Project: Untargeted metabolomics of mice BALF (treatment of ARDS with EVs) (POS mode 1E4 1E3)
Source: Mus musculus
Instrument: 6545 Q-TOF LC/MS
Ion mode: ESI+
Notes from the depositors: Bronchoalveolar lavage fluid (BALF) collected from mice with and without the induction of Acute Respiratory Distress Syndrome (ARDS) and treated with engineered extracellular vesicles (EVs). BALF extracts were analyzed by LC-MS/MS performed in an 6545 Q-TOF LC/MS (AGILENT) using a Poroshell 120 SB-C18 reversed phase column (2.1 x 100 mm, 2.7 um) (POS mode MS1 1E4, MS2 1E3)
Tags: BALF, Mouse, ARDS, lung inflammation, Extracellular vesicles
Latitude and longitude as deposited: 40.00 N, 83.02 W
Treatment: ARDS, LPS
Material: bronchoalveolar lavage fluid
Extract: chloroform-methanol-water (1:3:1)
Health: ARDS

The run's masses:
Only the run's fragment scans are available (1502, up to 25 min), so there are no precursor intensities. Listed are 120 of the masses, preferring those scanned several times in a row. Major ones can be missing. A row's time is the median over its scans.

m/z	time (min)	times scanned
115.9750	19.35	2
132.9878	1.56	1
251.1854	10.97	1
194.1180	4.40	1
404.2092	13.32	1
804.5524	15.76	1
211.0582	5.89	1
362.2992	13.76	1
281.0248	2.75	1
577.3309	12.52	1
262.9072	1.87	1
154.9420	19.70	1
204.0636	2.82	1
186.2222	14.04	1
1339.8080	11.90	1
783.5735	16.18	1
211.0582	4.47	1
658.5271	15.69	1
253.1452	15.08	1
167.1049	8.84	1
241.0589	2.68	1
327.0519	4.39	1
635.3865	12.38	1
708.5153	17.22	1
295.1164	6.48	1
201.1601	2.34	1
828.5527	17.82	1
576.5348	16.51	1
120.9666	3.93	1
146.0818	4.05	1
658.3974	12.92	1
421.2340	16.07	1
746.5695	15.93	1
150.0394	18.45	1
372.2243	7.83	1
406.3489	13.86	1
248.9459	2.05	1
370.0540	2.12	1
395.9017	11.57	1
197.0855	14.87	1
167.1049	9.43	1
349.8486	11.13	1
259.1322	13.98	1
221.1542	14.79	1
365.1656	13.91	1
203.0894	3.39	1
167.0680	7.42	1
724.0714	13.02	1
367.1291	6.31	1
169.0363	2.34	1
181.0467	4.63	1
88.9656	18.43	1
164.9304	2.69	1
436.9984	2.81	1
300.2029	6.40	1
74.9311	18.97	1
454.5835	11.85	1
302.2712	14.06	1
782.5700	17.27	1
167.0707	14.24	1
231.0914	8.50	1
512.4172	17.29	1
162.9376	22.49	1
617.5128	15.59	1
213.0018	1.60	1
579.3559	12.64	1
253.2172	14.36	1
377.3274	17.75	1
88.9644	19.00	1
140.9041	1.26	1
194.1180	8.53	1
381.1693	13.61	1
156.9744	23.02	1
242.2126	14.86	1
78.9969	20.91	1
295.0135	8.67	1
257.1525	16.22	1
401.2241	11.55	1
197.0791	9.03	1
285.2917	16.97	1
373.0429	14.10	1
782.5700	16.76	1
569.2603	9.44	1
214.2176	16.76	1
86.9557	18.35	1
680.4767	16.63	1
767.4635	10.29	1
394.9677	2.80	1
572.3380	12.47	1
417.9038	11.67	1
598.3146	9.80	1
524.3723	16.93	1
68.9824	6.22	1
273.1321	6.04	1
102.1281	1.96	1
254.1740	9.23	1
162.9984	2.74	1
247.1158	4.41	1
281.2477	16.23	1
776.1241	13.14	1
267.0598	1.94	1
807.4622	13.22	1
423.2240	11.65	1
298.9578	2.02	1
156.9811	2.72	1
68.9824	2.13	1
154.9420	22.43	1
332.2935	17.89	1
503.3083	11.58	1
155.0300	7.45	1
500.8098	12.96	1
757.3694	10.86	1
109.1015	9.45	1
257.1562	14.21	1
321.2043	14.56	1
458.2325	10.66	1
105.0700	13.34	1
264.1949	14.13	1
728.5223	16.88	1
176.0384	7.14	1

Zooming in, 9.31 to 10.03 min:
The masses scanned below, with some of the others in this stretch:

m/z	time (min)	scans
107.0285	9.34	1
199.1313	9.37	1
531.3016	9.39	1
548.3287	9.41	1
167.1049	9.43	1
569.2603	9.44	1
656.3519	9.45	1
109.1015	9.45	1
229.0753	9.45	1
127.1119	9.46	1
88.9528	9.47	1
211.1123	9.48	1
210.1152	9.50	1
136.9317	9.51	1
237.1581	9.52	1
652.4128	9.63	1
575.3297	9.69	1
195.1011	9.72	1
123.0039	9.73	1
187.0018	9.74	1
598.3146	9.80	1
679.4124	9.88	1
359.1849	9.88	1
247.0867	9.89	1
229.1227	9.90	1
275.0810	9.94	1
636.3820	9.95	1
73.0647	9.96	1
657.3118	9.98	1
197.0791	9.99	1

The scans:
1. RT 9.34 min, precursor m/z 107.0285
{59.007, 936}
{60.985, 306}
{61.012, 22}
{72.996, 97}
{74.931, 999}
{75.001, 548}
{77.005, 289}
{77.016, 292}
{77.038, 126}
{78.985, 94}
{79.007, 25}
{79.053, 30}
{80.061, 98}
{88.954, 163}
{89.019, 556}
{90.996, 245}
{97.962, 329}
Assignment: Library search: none. No confident formula. Precursor loses H2O to 89.019, C2H6O to 60.985.

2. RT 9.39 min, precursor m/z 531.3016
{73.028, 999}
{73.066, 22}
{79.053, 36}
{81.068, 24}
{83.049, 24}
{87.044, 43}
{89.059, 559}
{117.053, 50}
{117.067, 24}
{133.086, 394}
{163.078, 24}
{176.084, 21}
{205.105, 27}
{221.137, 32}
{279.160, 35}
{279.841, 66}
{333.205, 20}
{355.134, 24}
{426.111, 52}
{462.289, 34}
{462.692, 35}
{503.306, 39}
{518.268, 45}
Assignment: Best ion formula, uncertain: C23H47O13+. (p = 0.70).
Ranked candidates for C23H46O13 [M+H]+:
  O=C(O)CCOCCOCCOCCOCCOCCOCCOCCOCCOCCOCCO, p=11%
  O=COCCOCCOCCOCCOCCOCCOCCOCCOCCOCCOCCO (in silico), p=7%
  COC(=O)COCCOCCOCCOCCOCCOCCOCCOCCOCCOCCO, p=6%
  not listed, p=76%
Assigned peaks:
  73.028 C3H5O2+
  87.044 C4H7O2+
  89.059 C4H9O2+
  117.053 C5H9O3+
  133.086 C6H13O3+

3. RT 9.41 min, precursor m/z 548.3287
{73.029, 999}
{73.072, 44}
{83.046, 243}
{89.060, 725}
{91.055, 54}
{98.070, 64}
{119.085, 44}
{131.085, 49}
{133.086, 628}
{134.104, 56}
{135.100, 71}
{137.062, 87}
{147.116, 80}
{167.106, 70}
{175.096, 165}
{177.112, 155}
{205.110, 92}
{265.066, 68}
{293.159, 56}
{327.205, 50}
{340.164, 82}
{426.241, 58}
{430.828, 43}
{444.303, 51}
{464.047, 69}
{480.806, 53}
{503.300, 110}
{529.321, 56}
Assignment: Ion C23H50NO13+, likely [M+NH4]+ of C23H46O13; structure open. (p = 0.82). Class: Carboxylic acids and derivatives.
Ranked candidates for C23H46O13 [M+NH4]+:
  O=COCCOCCOCCOCCOCCOCCOCCOCCOCCOCCOCCO (in silico), p=20%
  not listed, p=80%
Assigned peaks:
  73.029 C3H5O2+
  89.060 C4H9O2+
  91.055 C7H7+
  119.085 C9H11+
  131.085 C10H11+
  133.086 C6H13O3+
  147.116 C11H15+
  167.106 C10H15O2+
  175.096 C8H15O4+
  177.112 C8H17O4+
  293.159 C13H25O7+

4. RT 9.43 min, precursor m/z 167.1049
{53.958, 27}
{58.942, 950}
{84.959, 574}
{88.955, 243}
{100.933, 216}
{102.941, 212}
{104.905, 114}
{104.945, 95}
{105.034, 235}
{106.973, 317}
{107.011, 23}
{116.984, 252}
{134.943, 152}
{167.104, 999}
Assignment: Composition C8H16NaO2+; not identified further. This ion alone may not settle the call. Some main peaks are unassigned, so the spectrum may be mixed.

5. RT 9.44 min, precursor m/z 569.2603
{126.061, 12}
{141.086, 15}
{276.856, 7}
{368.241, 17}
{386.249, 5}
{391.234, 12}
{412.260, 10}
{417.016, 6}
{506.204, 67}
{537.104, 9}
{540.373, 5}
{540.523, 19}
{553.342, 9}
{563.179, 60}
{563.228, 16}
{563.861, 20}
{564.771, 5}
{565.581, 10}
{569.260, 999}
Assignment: Elutes with scan 3, and together they fit one molecule, C23H46O13, as [M+NH4]+ there and [M+K]+ here. So this ion is probably C23H46KO13+.

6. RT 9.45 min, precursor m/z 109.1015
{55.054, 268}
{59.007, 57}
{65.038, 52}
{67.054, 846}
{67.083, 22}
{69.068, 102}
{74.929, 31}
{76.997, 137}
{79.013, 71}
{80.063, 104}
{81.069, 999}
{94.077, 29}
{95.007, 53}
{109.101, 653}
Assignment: Composition C8H13+; not identified further. (p = 0.99).
Assigned peaks:
  55.054 C4H7+ (C4H6 lost)
  65.038 C5H5+ (C3H8 lost)
  67.054 C5H7+ (C3H6 lost)
  81.069 C6H9+ (C2H4 lost)
  109.101 C8H13+ (precursor)

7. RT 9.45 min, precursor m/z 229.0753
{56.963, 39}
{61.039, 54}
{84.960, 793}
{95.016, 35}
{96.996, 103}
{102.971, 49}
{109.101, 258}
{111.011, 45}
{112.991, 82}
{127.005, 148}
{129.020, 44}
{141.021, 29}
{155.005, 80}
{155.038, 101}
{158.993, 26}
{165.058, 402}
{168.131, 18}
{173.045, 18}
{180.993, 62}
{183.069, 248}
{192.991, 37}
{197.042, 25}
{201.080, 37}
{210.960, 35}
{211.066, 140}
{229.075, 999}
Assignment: Likely calcium adduct ion: CaC9H17O4+. (p = 0.60)

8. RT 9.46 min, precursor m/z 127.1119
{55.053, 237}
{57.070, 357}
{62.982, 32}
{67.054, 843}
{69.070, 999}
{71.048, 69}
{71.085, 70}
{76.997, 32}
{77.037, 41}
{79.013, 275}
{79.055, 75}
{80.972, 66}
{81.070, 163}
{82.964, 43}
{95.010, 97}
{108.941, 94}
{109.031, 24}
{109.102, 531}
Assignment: Ion C8H15O+, likely [M+H]+ of C8H14O; structure open. (p = 0.79). Class: Organooxygen compounds.
Ranked candidates for C8H14O [M+H]+:
  sulcatone, CC(=O)CCC=C(C)C, p=19%
  5-Octen-2-one, CCC=CCCC(C)=O, p=7%
  3,3-dimethylcyclohexan-1-one, CC1(C)CCCC(=O)C1, p=4%
  5-Methyl-5-hepten-2-one, CC=C(C)CCC(C)=O, p=3%
  not listed, p=67%
Assigned peaks:
  55.053 C4H7+ (C4H8O lost)
  57.070 C4H9+ (C4H6O lost)
  67.054 C5H7+ (C3H8O lost)
  69.070 C5H9+ (C3H6O lost)
  71.048 C4H7O+ (C4H8 lost)
  71.085 C5H11+ (C3H4O lost)
  79.055 C6H7+
  81.070 C6H9+ (C2H6O lost)
  109.102 C8H13+ (H2O lost)

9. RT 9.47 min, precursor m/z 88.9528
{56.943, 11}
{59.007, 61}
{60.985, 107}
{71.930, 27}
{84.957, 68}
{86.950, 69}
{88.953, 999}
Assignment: Reads as inorganic or metal-containing ion. (p = 0.80)

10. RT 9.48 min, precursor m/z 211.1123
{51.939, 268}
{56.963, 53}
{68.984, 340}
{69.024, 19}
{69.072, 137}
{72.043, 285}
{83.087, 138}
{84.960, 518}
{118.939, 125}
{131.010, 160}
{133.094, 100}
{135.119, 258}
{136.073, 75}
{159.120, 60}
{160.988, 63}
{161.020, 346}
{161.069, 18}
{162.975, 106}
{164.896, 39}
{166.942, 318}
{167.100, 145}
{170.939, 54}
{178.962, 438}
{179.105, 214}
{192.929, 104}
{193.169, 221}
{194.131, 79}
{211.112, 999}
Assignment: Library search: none. No confident formula.

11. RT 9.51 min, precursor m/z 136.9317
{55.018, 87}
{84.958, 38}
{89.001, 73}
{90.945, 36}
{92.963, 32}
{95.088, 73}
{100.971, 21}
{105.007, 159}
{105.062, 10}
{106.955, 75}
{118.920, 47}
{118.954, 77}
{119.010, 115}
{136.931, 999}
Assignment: Reads as inorganic or metal-containing ion. This scan alone may not settle the call. (p = 0.74)

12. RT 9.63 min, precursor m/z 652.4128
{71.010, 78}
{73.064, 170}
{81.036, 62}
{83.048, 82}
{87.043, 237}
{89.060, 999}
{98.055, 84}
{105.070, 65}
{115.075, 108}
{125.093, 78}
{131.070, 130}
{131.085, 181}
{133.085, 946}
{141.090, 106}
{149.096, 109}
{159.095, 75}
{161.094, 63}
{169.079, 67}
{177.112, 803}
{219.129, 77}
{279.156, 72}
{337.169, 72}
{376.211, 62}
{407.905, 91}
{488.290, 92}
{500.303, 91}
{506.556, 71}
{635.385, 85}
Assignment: [M+NH4]+ of C28H58O15; best candidate, uncertain: HO-PEG14-OH, OCCOCCOCCOCCOCCOCCOCCOCCOCCOCCOCCOCCOCCOCCO. (p = 0.60). Class: Organooxygen compounds.
Ranked candidates for C28H58O15 [M+NH4]+:
  HO-PEG14-OH, OCCOCCOCCOCCOCCOCCOCCOCCOCCOCCOCCOCCOCCOCCO, p=60%
  not listed, p=40%
Assigned peaks:
  73.064 C4H9O+
  83.048 C5H7O+
  87.043 C4H7O2+
  89.060 C4H9O2+
  105.070 C8H9+
  115.075 C6H11O2+
  131.070 C6H11O3+
  131.085 C10H11+
  133.085 C6H13O3+
  149.096 C10H13O+
  177.112 C8H17O4+
  635.385 C28H59O15+ (NH3 lost)

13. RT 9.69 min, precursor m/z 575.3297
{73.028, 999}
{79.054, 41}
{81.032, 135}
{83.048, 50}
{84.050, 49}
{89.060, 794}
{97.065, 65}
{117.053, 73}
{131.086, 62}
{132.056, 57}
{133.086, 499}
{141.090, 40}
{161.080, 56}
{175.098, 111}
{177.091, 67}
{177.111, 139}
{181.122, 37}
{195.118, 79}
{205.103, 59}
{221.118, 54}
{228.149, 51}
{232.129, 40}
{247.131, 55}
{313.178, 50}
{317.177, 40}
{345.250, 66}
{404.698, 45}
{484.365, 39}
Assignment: Ion C25H51O14+, likely [M+H]+ of C25H50O14; structure open. (p = 0.88). Class: Carboxylic acids and derivatives.
Ranked candidates for C25H50O14 [M+H]+:
  O=COCCOCCOCCOCCOCCOCCOCCOCCOCCOCCOCCOCCO (in silico), p=16%
  O=C(O)CCOCCOCCOCCOCCOCCOCCOCCOCCOCCOCCOCCO, p=6%
  COC(=O)COCCOCCOCCOCCOCCOCCOCCOCCOCCOCCOCCO, p=4%
  not listed, p=74%
Assigned peaks:
  73.028 C3H5O2+
  79.054 C6H7+
  81.032 C5H5O+
  83.048 C5H7O+
  89.060 C4H9O2+
  97.065 C6H9O+
  131.086 C10H11+
  133.086 C6H13O3+
  161.080 C7H13O4+
  175.098 C8H15O4+
  177.091 C11H13O2+
  177.111 C8H17O4+
  195.118 C15H15+
  205.103 C16H13+
  221.118 C13H17O3+
  313.178 C20H25O3+

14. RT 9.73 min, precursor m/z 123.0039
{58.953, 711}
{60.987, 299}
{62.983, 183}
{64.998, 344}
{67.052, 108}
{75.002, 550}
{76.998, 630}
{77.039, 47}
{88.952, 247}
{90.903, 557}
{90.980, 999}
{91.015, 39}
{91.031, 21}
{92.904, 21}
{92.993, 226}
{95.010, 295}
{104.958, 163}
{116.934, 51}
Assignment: Reads as inorganic or metal-containing ion. This scan alone may not settle the call. (p = 0.76)

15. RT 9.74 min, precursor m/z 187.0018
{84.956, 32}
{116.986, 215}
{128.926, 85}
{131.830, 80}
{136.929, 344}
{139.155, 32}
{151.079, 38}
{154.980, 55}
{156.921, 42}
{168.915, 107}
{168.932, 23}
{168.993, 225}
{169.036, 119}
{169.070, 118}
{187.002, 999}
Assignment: Reads as inorganic or metal-containing ion. This scan alone may not settle the call. (p = 0.78)

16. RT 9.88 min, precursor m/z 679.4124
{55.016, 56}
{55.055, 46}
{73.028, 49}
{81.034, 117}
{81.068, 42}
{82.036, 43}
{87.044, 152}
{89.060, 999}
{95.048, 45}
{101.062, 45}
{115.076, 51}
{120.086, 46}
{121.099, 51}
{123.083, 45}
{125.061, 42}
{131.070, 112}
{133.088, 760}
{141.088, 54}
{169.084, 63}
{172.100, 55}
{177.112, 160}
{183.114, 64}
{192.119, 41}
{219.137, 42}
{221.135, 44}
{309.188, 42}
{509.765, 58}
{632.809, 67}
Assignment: Likely HO-PEG15-OH, OCCOCCOCCOCCOCCOCCOCCOCCOCCOCCOCCOCCOCCOCCOCCO (C30H62O16, [M+H]+). (p = 0.90). Class: Organooxygen compounds.
Ranked candidates for C30H62O16 [M+H]+:
  HO-PEG15-OH, OCCOCCOCCOCCOCCOCCOCCOCCOCCOCCOCCOCCOCCOCCOCCO, p=90%
  not listed, p=10%
Assigned peaks:
  55.055 C4H7+
  73.028 C3H5O2+
  81.034 C5H5O+
  87.044 C4H7O2+
  89.060 C4H9O2+ (*CCOCCO)
  95.048 C6H7O+
  115.076 C6H11O2+
  125.061 C7H9O2+
  131.070 C6H11O3+
  177.112 C8H17O4+ (*CCOCCOCCOCCO)
  219.137 C14H19O2+

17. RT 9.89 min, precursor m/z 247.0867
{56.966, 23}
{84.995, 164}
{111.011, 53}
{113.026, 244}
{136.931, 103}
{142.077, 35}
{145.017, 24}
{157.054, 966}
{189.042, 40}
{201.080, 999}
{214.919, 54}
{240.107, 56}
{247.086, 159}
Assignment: Likely calcium adduct ion: CaC9H19O5+. (p = 0.79)

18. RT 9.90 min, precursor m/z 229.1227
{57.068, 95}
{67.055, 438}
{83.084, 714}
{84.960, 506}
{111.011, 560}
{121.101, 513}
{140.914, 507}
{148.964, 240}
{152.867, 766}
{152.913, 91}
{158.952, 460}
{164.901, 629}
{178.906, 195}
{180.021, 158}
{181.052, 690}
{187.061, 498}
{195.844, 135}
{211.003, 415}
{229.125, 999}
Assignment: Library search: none. No confident formula.

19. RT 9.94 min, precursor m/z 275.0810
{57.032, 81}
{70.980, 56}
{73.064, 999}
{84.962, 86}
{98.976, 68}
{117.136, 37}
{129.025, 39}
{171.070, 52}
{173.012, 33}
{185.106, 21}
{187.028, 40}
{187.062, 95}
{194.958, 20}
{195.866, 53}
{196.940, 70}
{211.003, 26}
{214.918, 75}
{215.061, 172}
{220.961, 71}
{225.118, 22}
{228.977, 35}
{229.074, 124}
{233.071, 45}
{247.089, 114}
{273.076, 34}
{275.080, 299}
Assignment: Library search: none. Candidate ion formulas, none certain: C9H15N4O4S+, score 0.23. Precursor loses CH2O2 to 229.074, C2H4O2 to 215.061.

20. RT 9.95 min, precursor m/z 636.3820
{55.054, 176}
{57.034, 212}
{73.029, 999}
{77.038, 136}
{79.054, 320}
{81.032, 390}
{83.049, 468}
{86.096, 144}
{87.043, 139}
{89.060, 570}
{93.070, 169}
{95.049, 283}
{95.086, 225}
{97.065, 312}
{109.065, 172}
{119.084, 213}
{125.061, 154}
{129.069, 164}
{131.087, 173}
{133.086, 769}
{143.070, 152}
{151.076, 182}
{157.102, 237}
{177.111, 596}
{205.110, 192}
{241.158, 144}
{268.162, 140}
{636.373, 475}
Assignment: Ion C27H58NO15+, likely [M+NH4]+ of C27H54O15; structure open. (p = 0.74).
Ranked candidates for C27H54O15 [M+NH4]+:
  O=C(O)CCOCCOCCOCCOCCOCCOCCOCCOCCOCCOCCOCCOCCO, p=43%
  not listed, p=57%
Assigned peaks:
  55.054 C4H7+
  57.034 C3H5O+
  73.029 C3H5O2+
  77.038 C6H5+
  79.054 C6H7+
  83.049 C5H7O+
  87.043 C4H7O2+
  89.060 C4H9O2+
  93.070 C7H9+
  95.049 C6H7O+
  95.086 C7H11+
  97.065 C6H9O+
  109.065 C7H9O+
  125.061 C7H9O2+
  129.069 C10H9+
  131.087 C10H11+
  133.086 C6H13O3+
  143.070 C7H11O3+
  151.076 C9H11O2+
  157.102 C12H13+
  177.111 C8H17O4+
  241.158 C17H21O+
  636.373 C27H58NO15+ (precursor)

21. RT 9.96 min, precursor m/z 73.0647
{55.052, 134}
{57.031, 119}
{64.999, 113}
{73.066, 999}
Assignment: Ion C4H9O+, likely [M+H]+ of C4H8O; structure open.

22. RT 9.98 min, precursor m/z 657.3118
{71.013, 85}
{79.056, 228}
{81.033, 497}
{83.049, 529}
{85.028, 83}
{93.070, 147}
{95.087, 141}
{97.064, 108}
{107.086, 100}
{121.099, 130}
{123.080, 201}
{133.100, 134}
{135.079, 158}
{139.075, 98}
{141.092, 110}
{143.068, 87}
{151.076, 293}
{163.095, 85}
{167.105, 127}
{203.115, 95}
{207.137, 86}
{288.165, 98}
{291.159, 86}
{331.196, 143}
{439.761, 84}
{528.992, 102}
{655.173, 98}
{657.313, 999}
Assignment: Elutes with scan 20, and the two masses fit one molecule, C27H54O15, as [M+NH4]+ there and [M+K]+ here. The ion is then C27H54KO15+.
Assigned peaks:
  71.013 C3H3O2+
  81.033 C5H5O+
  83.049 C5H7O+
  85.028 C4H5O2+
  93.070 C7H9+
  97.064 C6H9O+
  107.086 C8H11+
  123.080 C8H11O+
  135.079 C9H11O+
  139.075 C8H11O2+
  141.092 C8H13O2+
  151.076 C9H11O2+
  163.095 C7H15O4+
  207.137 C13H19O2+
  291.159 C17H23O4+
  657.313 C27H54KO15+ (precursor)

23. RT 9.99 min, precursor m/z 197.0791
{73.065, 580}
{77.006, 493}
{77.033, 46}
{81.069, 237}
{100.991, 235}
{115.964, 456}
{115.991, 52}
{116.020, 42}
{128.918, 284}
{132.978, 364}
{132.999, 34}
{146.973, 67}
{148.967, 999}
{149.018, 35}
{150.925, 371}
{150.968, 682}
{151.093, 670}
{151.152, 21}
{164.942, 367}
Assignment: Best ion formula, uncertain: C8H14NaO4+. This ion alone may not settle the call. Some main peaks are unassigned, so the spectrum may be mixed.

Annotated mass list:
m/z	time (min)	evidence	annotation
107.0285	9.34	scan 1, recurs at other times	unlabelled (perhaps background, or a peak's tail)
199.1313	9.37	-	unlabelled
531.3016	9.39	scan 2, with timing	probably [M+H]+ of the molecule that gives 548.3287 (C23H46O13), in a PEG-type series, so probably a contaminant
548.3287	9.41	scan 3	probably C23H46O13 [M+NH4]+, in a PEG-type series, so probably a contaminant
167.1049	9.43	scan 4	probably C8H16NaO2+ (the spectrum may be mixed)
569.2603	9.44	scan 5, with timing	probably [M+K]+ of the molecule that gives 548.3287 (C23H46O13), in a PEG-type series, so probably a contaminant
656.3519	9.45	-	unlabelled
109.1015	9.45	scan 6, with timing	probably [M+H-H2O]+ of the molecule that gives 127.1119 (C8H14O)
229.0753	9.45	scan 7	probably a calcium adduct ion
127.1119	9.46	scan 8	probably C8H14O [M+H]+
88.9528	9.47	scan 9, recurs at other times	probably an inorganic or metal-containing ion (perhaps background, or a peak's tail)
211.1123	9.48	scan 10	unlabelled
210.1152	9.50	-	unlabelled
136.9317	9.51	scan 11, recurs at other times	probably an inorganic or metal-containing ion (perhaps background, or a peak's tail)
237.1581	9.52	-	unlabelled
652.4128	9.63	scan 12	tentatively HO-PEG14-OH, C28H58O15 [M+NH4]+, usually a lab contaminant
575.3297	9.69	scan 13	probably C25H50O14 [M+H]+
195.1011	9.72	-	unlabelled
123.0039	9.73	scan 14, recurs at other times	probably an inorganic or metal-containing ion (perhaps background, or a peak's tail)
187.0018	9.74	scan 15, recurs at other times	probably an inorganic or metal-containing ion (perhaps background, or a peak's tail)
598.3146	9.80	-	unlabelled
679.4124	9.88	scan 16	likely HO-PEG15-OH, C30H62O16 [M+H]+, usually a lab contaminant
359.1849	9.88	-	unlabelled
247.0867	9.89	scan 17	probably a calcium adduct ion
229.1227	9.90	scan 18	unlabelled
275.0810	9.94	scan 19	unlabelled
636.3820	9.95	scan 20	probably C27H54O15 [M+NH4]+
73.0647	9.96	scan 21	probably C4H8O [M+H]+
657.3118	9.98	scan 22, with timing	probably [M+K]+ of the molecule that gives 636.3820 (C27H54O15)
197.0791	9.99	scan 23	tentatively C8H14NaO4+ (the spectrum may be mixed)

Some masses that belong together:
- At 9.41 min, 3 masses probably come from one molecule, C23H46O13, in a PEG-type series, so probably a contaminant: 548.3287 [M+NH4]+, 531.3016 [M+H]+ and 569.2603 [M+K]+.
- At 9.46 min, 2 masses probably come from one molecule, C8H14O: 127.1119 [M+H]+ and 109.1015 [M+H-H2O]+.
- At 9.95 min, 2 masses probably come from one molecule, C27H54O15: 636.3820 [M+NH4]+ and 657.3118 [M+K]+.